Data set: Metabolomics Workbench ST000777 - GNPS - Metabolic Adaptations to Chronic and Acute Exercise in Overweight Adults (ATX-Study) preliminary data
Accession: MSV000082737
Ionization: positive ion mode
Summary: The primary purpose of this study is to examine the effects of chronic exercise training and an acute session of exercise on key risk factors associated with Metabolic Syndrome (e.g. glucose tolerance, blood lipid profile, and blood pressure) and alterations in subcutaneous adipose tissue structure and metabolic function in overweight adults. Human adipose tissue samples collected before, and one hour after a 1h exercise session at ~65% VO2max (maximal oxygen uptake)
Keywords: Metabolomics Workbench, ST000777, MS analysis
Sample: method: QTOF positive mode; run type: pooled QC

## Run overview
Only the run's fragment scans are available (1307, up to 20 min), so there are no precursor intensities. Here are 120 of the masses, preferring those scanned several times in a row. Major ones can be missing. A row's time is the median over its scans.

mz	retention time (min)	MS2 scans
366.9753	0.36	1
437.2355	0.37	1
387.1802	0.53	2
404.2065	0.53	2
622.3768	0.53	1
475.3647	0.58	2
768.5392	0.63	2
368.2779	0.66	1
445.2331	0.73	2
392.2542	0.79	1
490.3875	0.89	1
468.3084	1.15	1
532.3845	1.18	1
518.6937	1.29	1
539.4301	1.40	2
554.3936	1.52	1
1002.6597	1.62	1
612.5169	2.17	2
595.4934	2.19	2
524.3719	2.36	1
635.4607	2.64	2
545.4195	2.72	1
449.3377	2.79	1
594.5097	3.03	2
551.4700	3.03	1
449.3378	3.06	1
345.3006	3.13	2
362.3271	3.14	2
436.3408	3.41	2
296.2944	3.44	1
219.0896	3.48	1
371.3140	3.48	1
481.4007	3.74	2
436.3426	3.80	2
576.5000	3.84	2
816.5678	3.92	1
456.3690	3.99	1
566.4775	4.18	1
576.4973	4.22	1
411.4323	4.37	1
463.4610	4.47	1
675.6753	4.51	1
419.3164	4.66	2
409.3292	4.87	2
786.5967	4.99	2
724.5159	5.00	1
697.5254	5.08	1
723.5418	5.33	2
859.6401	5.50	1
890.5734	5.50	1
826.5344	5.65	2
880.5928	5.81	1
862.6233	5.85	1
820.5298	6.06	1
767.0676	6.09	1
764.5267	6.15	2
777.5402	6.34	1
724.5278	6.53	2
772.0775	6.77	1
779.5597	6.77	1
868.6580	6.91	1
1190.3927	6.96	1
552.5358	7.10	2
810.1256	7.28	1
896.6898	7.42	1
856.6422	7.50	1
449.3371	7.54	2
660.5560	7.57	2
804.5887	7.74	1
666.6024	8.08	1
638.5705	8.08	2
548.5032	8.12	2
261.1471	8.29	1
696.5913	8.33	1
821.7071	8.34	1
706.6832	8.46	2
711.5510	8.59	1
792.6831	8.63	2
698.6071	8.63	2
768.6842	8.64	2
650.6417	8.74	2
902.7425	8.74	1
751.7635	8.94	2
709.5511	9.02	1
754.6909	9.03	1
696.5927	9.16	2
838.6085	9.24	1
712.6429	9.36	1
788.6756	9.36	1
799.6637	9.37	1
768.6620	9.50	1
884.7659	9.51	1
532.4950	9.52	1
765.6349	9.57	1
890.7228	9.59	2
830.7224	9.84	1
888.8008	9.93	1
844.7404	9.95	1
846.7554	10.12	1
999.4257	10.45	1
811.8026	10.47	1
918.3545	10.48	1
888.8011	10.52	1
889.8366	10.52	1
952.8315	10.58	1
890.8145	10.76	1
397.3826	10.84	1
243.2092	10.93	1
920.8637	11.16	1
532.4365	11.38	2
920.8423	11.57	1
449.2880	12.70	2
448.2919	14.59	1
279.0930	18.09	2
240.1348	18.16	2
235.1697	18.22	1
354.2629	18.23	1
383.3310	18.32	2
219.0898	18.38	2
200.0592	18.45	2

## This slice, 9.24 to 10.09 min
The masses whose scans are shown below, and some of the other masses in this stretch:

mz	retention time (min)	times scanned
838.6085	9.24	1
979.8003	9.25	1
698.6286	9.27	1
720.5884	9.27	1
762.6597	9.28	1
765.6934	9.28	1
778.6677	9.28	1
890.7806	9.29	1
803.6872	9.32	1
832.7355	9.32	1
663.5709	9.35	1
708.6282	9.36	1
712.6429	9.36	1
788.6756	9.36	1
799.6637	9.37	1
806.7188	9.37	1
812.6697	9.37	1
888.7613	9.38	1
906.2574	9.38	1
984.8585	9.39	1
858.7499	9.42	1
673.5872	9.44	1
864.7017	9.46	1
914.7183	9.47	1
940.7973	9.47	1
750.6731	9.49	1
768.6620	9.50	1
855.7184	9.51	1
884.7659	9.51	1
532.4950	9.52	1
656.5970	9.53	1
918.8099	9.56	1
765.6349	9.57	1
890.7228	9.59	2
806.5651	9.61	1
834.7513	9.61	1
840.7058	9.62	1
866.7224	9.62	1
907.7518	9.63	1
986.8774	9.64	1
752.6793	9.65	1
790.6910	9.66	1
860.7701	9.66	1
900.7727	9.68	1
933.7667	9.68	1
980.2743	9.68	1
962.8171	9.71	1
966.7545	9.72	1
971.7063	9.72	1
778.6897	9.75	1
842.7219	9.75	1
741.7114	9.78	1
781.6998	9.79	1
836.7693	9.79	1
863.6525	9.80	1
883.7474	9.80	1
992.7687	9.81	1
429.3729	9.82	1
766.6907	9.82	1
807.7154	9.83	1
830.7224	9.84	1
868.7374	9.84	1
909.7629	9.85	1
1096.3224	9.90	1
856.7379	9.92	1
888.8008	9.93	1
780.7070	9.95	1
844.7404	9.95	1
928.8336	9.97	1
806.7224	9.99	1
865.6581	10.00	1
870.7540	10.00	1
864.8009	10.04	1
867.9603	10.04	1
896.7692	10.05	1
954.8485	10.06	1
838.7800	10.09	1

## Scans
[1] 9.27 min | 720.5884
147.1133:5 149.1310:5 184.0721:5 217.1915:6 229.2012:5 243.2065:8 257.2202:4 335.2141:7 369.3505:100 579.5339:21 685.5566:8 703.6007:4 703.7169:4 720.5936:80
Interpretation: [M+NH4]+ of C47H74O4; best candidate, uncertain: CCCCCC(O)C=CC1C(=O)C=CC1CC=CCCCC(=O)OC1CCC2(C)C(=CCC3C2CCC2(C)C(C(C)CCCC(C)C)CCC32)C1. This scan alone may not settle the call.
Ranked candidates for C47H74O4 [M+NH4]+:
  CCCCCC(O)C=CC1C(=O)C=CC1CC=CCCCC(=O)OC1CCC2(C)C(=CCC3C2CCC2(C)C(C(C)CCCC(C)C)CCC32)C1, p=55%
  other, p=45%
Peak formulas, by exact mass:
  m/z 369.3505 C27H45+
  m/z 579.5339 C37H71O4+
  m/z 685.5566 C47H73O3+ (loss of H2O + NH3)
  m/z 720.5936 C47H78NO4+ (precursor)

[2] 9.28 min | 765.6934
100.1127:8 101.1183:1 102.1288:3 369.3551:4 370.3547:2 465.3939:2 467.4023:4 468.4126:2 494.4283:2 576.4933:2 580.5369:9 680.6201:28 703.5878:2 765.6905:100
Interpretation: By mass alone: 102.1288 C6H16N+, 100.1127 C6H14N+.

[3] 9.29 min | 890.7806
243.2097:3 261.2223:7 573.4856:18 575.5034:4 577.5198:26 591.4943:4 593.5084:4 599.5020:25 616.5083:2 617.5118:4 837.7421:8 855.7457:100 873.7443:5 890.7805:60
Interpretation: Likely formula C55H100O7 ([M+NH4]+, ion C55H104NO7+). Likely class: Glycerolipids.
Peak formulas, by exact mass:
  m/z 261.2223 C18H29O+
  m/z 575.5034 C37H67O4+
  m/z 577.5198 C37H69O4+
  m/z 855.7457 C55H99O6+ (loss of H2O + NH3)
  m/z 890.7805 C55H104NO7+ (precursor)

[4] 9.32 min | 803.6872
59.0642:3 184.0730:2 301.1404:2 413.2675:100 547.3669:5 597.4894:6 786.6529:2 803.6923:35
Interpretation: The ion is C49H91N2O6+. This ion alone may not settle the call.

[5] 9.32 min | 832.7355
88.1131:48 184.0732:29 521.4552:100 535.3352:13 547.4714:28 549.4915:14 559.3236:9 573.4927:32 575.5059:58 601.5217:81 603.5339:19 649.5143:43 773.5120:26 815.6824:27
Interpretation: The ion is C52H98NO6+. Likely class: Glycerolipids.
Peak formulas, by exact mass:
  m/z 521.4552 C33H61O4+
  m/z 547.4714 C35H63O4+
  m/z 549.4915 C35H65O4+
  m/z 573.4927 C37H65O4+
  m/z 575.5059 C37H67O4+
  m/z 601.5217 C39H69O4+
  m/z 603.5339 C39H71O4+

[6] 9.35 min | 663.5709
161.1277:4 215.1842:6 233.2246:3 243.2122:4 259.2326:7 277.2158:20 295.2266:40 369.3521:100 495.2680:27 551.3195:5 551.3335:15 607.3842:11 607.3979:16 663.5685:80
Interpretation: Likely formula C45H74O3 ([M+H]+, ion C45H75O3+). Likely class: Steroids and steroid derivatives. This scan alone may not settle the call.
Peak formulas, by exact mass:
  m/z 243.2122 C18H27+
  m/z 277.2158 C18H29O2+
  m/z 295.2266 C18H31O3+
  m/z 369.3521 C27H45+
  m/z 663.5685 C45H75O3+ (precursor)

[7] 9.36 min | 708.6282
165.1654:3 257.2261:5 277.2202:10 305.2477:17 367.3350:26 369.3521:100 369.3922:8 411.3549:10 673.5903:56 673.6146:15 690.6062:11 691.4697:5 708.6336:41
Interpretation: Likely formula C47H78O3 ([M+NH4]+, ion C47H82NO3+). Likely class: Steroids and steroid derivatives.
Peak formulas, by exact mass:
  m/z 257.2261 C19H29+
  m/z 305.2477 C20H33O2+
  m/z 367.3350 C27H43+
  m/z 369.3521 C27H45+
  m/z 673.5903 C47H77O2+ (loss of H2O + NH3)
  m/z 673.6146 C47H79NO+•
  m/z 708.6336 C47H82NO3+ (precursor)

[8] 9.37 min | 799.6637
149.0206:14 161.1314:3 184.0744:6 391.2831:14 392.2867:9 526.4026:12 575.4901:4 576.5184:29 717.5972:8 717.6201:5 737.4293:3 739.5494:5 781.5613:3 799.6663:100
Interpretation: Ion formula probably C50H88NO6+. The selected precursor is its M+1 isotope peak.

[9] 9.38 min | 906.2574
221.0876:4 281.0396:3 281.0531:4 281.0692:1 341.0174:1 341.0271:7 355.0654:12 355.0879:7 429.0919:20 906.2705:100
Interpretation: Likely siloxane background ion.

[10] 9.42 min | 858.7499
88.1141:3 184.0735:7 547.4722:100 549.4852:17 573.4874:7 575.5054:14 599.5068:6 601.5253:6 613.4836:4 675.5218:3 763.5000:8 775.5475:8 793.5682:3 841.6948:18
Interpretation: Likely formula C54H96O6 ([M+NH4]+, ion C54H100NO6+). Likely class: Glycerolipids.
Peak formulas, by exact mass:
  m/z 547.4722 C35H63O4+
  m/z 573.4874 C37H65O4+
  m/z 575.5054 C37H67O4+
  m/z 599.5068 C39H67O4+

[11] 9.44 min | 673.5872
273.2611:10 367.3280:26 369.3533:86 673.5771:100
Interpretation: Probably CE 18:1, C45H78O2, as [M+Na]+.
Peak formulas, by exact mass:
  m/z 369.3533 C27H45+

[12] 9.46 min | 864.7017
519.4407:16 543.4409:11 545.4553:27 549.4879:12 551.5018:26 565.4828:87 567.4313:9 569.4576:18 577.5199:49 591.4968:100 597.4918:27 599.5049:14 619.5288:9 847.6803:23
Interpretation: Ion formula probably C55H94NO6+.
Peak formulas, by exact mass:
  m/z 519.4407 C33H59O4+
  m/z 543.4409 C35H59O4+
  m/z 545.4553 C35H61O4+
  m/z 549.4879 C35H65O4+
  m/z 551.5018 C35H67O4+
  m/z 565.4828 C35H65O5+
  m/z 569.4576 C37H61O4+
  m/z 577.5199 C37H69O4+
  m/z 591.4968 C37H67O5+
  m/z 597.4918 C39H65O4+
  m/z 599.5049 C39H67O4+
  m/z 619.5288 C39H71O5+
  m/z 847.6803 C55H91O6+ (loss of NH3)

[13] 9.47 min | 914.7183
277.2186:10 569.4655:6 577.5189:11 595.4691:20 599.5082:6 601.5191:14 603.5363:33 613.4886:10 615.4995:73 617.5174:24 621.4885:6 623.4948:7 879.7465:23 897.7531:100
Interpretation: Ion formula probably C59H96NO6+.
Peak formulas, by exact mass:
  m/z 277.2186 C18H29O2+
  m/z 577.5189 C37H69O4+
  m/z 601.5191 C39H69O4+
  m/z 603.5363 C39H71O4+
  m/z 613.4886 C42H63NO2+•
  m/z 615.4995 C39H67O5+
  m/z 617.5174 C39H69O5+
  m/z 621.4885 C41H65O4+

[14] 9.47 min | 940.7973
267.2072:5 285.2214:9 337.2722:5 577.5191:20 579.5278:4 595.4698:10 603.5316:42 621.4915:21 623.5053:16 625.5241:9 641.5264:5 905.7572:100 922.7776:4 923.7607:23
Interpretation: Ion formula probably C59H106NO7+.
Peak formulas, by exact mass:
  m/z 285.2214 C20H29O+
  m/z 577.5191 C37H69O4+
  m/z 623.5053 C41H67O4+
  m/z 625.5241 C41H69O4+
  m/z 905.7572 C59H101O6+ (loss of H2O + NH3)

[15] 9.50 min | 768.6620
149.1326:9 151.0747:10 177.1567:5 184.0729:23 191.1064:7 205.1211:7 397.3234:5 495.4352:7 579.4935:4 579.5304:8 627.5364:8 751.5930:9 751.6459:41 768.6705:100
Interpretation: By mass alone: 149.1326 C11H17+.

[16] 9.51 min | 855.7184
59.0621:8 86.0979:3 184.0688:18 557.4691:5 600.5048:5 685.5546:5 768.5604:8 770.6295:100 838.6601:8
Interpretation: Ion formula probably C53H95N2O6+. This ion alone may not settle the call.
Peak formulas, by exact mass:
  m/z 557.4691 C35H61N2O3+
  m/z 685.5546 C42H73N2O5+
  m/z 770.6295 C48H84NO6+ (loss of C5H11N)

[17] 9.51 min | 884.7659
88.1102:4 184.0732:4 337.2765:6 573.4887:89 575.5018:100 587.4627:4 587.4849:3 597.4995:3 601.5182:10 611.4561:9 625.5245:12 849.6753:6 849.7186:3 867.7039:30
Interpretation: Lipid: TG 53:5 (C56H98O6, [M+NH4]+).
Peak formulas, by exact mass:
  m/z 337.2765 C21H37O3+
  m/z 573.4887 C37H65O4+
  m/z 575.5018 C37H67O4+
  m/z 601.5182 C39H69O4+
  m/z 625.5245 C41H69O4+

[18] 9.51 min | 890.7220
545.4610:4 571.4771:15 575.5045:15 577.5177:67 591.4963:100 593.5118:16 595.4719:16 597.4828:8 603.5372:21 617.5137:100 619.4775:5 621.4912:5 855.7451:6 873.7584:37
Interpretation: Ion formula probably C57H96NO6+.
Peak formulas, by exact mass:
  m/z 575.5045 C37H67O4+
  m/z 577.5177 C37H69O4+
  m/z 595.4719 C39H63O4+
  m/z 603.5372 C39H71O4+
  m/z 617.5137 C39H69O5+
  m/z 619.4775 C41H63O4+
  m/z 621.4912 C41H65O4+

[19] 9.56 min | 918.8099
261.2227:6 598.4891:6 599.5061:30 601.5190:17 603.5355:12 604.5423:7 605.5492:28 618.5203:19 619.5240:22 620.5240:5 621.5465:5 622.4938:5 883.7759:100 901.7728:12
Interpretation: Ion formula probably C57H108NO7+.
Peak formulas, by exact mass:
  m/z 261.2227 C18H29O+
  m/z 601.5190 C39H69O4+
  m/z 603.5355 C39H71O4+
  m/z 605.5492 C39H73O4+
  m/z 618.5203 C39H70O5+•
  m/z 621.5465 C39H73O5+
  m/z 883.7759 C57H103O6+ (loss of H2O + NH3)

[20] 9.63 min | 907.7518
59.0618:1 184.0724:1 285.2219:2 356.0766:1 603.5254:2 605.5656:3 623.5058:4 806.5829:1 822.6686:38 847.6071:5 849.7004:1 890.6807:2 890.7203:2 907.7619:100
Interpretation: Ion formula probably C57H99N2O6+. This ion alone may not settle the call.

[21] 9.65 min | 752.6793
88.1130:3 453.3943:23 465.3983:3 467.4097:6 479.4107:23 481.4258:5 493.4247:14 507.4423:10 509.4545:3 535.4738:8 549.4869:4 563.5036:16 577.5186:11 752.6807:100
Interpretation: The ion is C46H90NO6+. Likely class: Glycerolipids.
Peak formulas, by exact mass:
  m/z 453.3943 C28H53O4+
  m/z 467.4097 C29H55O4+
  m/z 479.4107 C30H55O4+
  m/z 481.4258 C30H57O4+
  m/z 493.4247 C31H57O4+
  m/z 507.4423 C32H59O4+
  m/z 535.4738 C34H63O4+
  m/z 549.4869 C35H65O4+
  m/z 563.5036 C36H67O4+
  m/z 577.5186 C37H69O4+
  m/z 752.6807 C46H90NO6+ (precursor)

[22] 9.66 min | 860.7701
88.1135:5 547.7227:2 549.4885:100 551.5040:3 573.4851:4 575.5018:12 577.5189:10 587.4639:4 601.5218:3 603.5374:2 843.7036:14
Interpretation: Likely formula C54H98O6 ([M+NH4]+, ion C54H102NO6+). Likely class: Glycerolipids.
Peak formulas, by exact mass:
  m/z 549.4885 C35H65O4+
  m/z 575.5018 C37H67O4+
  m/z 577.5189 C37H69O4+

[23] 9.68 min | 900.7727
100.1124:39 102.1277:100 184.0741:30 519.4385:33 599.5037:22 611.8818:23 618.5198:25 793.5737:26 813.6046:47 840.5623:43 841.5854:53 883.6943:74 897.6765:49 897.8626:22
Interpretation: By mass alone: 102.1277 C6H16N+, 100.1124 C6H14N+.

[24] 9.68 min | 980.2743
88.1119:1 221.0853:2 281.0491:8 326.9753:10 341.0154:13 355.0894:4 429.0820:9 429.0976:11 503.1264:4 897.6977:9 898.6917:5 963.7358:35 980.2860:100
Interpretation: Likely siloxane background ion. This scan alone may not settle the call.

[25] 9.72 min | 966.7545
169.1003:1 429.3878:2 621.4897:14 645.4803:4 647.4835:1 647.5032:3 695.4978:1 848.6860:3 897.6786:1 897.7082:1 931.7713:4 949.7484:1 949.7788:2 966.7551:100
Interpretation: The ion is C63H100NO6+. Likely class: Glycerolipids.
Peak formulas, by exact mass:
  m/z 621.4897 C41H65O4+
  m/z 645.4803 C42H63NO4+•
  m/z 647.5032 C43H67O4+
  m/z 966.7551 C63H100NO6+ (precursor)

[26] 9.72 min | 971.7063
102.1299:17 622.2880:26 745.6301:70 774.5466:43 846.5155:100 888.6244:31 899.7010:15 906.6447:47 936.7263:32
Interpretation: Ion formula probably C63H96NaO6+. This ion alone may not settle the call.

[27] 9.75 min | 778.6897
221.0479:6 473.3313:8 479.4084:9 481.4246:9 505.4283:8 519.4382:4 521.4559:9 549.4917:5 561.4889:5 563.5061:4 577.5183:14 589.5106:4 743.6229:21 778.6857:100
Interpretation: Formula only (level 4): ion C48H92NO6+; adduct uncertain.
Peak formulas, by exact mass:
  m/z 479.4084 C30H55O4+
  m/z 481.4246 C30H57O4+
  m/z 505.4283 C32H57O4+
  m/z 521.4559 C33H61O4+
  m/z 549.4917 C35H65O4+
  m/z 561.4889 C36H65O4+
  m/z 563.5061 C36H67O4+
  m/z 577.5183 C37H69O4+
  m/z 589.5106 C37H67NO4+•
  m/z 778.6857 C48H92NO6+ (precursor)

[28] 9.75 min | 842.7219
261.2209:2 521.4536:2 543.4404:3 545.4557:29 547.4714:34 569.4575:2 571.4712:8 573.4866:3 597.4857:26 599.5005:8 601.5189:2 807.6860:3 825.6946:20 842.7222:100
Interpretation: [M+NH4]+ of TG 50:5, C53H92O6 (rule-based lipid annotation). Sum composition; the individual chains are not resolved.
Peak formulas, by exact mass:
  m/z 261.2209 C18H29O+
  m/z 543.4404 C35H59O4+
  m/z 545.4557 C35H61O4+
  m/z 547.4714 C35H63O4+
  m/z 569.4575 C37H61O4+
  m/z 571.4712 C37H63O4+
  m/z 573.4866 C37H65O4+
  m/z 601.5189 C39H69O4+
  m/z 807.6860 C53H91O5+ (loss of H2O + NH3)
  m/z 825.6946 C53H93O6+ (loss of NH3)
  m/z 842.7222 C53H96NO6+ (precursor)

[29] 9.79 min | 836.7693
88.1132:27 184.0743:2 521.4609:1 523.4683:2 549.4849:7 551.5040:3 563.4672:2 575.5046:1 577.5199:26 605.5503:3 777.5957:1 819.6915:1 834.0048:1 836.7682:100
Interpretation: The ion is C52H102NO6+. Likely class: Glycerolipids.
Peak formulas, by exact mass:
  m/z 551.5040 C35H67O4+
  m/z 577.5199 C37H69O4+
  m/z 605.5503 C39H73O4+
  m/z 836.7682 C52H102NO6+ (precursor)

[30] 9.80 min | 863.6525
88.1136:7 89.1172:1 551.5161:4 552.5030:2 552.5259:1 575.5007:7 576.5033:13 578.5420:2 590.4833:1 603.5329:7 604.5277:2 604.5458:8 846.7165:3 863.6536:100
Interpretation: Elutes with scan 28, and the two masses fit one molecule, C53H92O6, as [M+NH4]+ there and [M+K]+ here. The ion is then C53H92KO6+.
Peak formulas, by exact mass:
  m/z 552.5259 C39H68O+•
  m/z 576.5033 C39H69K+•
  m/z 578.5420 C41H70O+•
  m/z 590.4833 C39H67KO+•
  m/z 603.5329 C39H71O4+
  m/z 604.5458 C39H72O4+•
  m/z 863.6536 C53H92KO6+ (precursor)

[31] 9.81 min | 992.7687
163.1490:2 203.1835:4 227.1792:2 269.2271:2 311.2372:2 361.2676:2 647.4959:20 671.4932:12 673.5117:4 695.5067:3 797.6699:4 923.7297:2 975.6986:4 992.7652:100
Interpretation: By mass alone: 163.1490 C12H19+. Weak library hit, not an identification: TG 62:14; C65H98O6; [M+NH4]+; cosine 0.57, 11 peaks.

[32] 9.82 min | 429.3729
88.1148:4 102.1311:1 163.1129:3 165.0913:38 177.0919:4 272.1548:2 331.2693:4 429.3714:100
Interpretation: Ion formula probably C29H49O2+.
Peak formulas, by exact mass:
  m/z 163.1129 C11H15O+
  m/z 165.0913 C10H13O2+
  m/z 177.0919 C11H13O2+
  m/z 429.3714 C29H49O2+ (precursor)

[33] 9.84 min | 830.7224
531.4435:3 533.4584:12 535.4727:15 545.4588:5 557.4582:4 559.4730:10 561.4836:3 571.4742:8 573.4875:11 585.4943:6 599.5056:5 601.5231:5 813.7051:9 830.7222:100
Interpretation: The ion is C52H96NO6+. Likely class: Glycerolipids.
Peak formulas, by exact mass:
  m/z 531.4435 C34H59O4+
  m/z 533.4584 C34H61O4+
  m/z 535.4727 C34H63O4+
  m/z 545.4588 C35H61O4+
  m/z 557.4582 C36H61O4+
  m/z 559.4730 C36H63O4+
  m/z 571.4742 C37H63O4+
  m/z 573.4875 C37H65O4+
  m/z 599.5056 C39H67O4+
  m/z 601.5231 C39H69O4+
  m/z 830.7222 C52H96NO6+ (precursor)

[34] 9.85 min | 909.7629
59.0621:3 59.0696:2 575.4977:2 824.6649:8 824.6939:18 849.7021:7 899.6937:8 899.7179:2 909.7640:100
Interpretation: The ion is C57H101N2O6+. This ion alone may not settle the call.
Peak formulas, by exact mass:
  m/z 824.6649 C51H88N2O6+•
  m/z 824.6939 C56H90NO3+
  m/z 849.7021 C55H93O6+ (loss of C2H8N2)
  m/z 909.7640 C57H101N2O6+ (precursor)

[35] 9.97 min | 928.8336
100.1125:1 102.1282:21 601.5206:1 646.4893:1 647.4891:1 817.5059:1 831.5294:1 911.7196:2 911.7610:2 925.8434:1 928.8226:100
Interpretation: By mass alone: 102.1282 C6H16N+, 100.1125 C6H14N+.

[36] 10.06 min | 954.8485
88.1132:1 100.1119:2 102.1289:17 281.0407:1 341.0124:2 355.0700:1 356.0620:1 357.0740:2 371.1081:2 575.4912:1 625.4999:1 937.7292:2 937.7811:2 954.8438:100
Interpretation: By mass alone: 102.1289 C6H16N+, 100.1119 C6H14N+, 88.1132 C5H14N+.

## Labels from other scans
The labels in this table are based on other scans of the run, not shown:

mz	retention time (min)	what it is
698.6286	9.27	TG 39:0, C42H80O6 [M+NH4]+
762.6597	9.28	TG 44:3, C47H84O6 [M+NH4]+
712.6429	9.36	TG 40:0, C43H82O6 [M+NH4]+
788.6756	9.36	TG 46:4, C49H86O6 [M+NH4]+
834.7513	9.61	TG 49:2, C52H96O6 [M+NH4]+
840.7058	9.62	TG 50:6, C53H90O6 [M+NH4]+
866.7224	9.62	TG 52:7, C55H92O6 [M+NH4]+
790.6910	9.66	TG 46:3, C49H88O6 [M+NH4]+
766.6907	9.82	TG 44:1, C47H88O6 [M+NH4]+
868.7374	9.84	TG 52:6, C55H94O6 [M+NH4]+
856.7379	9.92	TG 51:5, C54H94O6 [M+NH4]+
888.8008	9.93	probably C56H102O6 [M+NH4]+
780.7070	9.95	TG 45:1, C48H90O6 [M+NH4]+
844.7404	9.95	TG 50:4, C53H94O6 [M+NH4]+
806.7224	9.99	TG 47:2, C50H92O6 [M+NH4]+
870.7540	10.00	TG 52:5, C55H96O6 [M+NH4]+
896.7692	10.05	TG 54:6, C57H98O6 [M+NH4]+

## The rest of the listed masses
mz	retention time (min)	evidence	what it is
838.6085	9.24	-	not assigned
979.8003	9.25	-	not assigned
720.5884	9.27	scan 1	tentatively CCCCCC(O)C=CC1C(=O)C=CC1CC=CCCCC(=O)OC1CCC2(C)C(=CCC3C2CCC2(C)C(C(C)CCCC(C)C)CCC32)C1, C47H74O4 [M+NH4]+
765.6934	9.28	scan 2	not assigned
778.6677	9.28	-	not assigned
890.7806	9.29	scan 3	probably C55H100O7 [M+NH4]+
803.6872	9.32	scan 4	probably C49H91N2O6+
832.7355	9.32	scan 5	C52H98NO6+
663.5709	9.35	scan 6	probably C45H74O3 [M+H]+
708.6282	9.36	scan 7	probably C47H78O3 [M+NH4]+
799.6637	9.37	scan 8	perhaps an isotope peak of C50H88NO6+
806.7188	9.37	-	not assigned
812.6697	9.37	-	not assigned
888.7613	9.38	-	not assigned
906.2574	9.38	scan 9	probably a siloxane background ion
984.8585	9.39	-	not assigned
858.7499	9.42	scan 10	probably C54H96O6 [M+NH4]+
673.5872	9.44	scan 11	likely CE 18:1, C45H78O2 [M+Na]+
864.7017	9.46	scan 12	tentatively C55H94NO6+
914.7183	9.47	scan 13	tentatively C59H96NO6+
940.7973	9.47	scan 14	tentatively C59H106NO7+
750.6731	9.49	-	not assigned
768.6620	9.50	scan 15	not assigned
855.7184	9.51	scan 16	tentatively C53H95N2O6+
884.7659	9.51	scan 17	TG 53:5, C56H98O6 [M+NH4]+
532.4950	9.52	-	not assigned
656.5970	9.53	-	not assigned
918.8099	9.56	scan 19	tentatively C57H108NO7+
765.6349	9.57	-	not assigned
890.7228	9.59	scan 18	tentatively C57H96NO6+
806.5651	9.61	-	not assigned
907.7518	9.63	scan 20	tentatively C57H99N2O6+
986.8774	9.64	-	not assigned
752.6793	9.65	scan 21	C46H90NO6+
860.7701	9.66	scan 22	probably C54H98O6 [M+NH4]+
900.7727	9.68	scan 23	not assigned
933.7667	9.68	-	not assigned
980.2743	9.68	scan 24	probably a siloxane background ion
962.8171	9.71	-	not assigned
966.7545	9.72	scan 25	C63H100NO6+
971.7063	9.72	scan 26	tentatively C63H96NaO6+
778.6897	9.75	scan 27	C48H92NO6+
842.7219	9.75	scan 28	TG 50:5, C53H92O6 [M+NH4]+
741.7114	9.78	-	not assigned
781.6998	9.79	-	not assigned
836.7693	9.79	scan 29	C52H102NO6+
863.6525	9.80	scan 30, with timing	probably [M+K]+ of the molecule that gives 842.7219 (TG 50:5)
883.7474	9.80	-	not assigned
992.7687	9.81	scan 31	not assigned
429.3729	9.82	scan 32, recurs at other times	tentatively C29H49O2+ (perhaps background, or a peak's tail)
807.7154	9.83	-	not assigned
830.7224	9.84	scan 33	C52H96NO6+
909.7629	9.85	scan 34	probably C57H101N2O6+
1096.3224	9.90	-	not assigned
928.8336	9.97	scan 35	not assigned
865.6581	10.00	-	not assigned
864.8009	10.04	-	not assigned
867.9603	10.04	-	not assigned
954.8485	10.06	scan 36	not assigned
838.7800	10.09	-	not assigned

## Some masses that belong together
- At 9.75 min, 2 masses probably come from one molecule, TG 50:5 (C53H92O6): 842.7219 [M+NH4]+ and 863.6525 [M+K]+.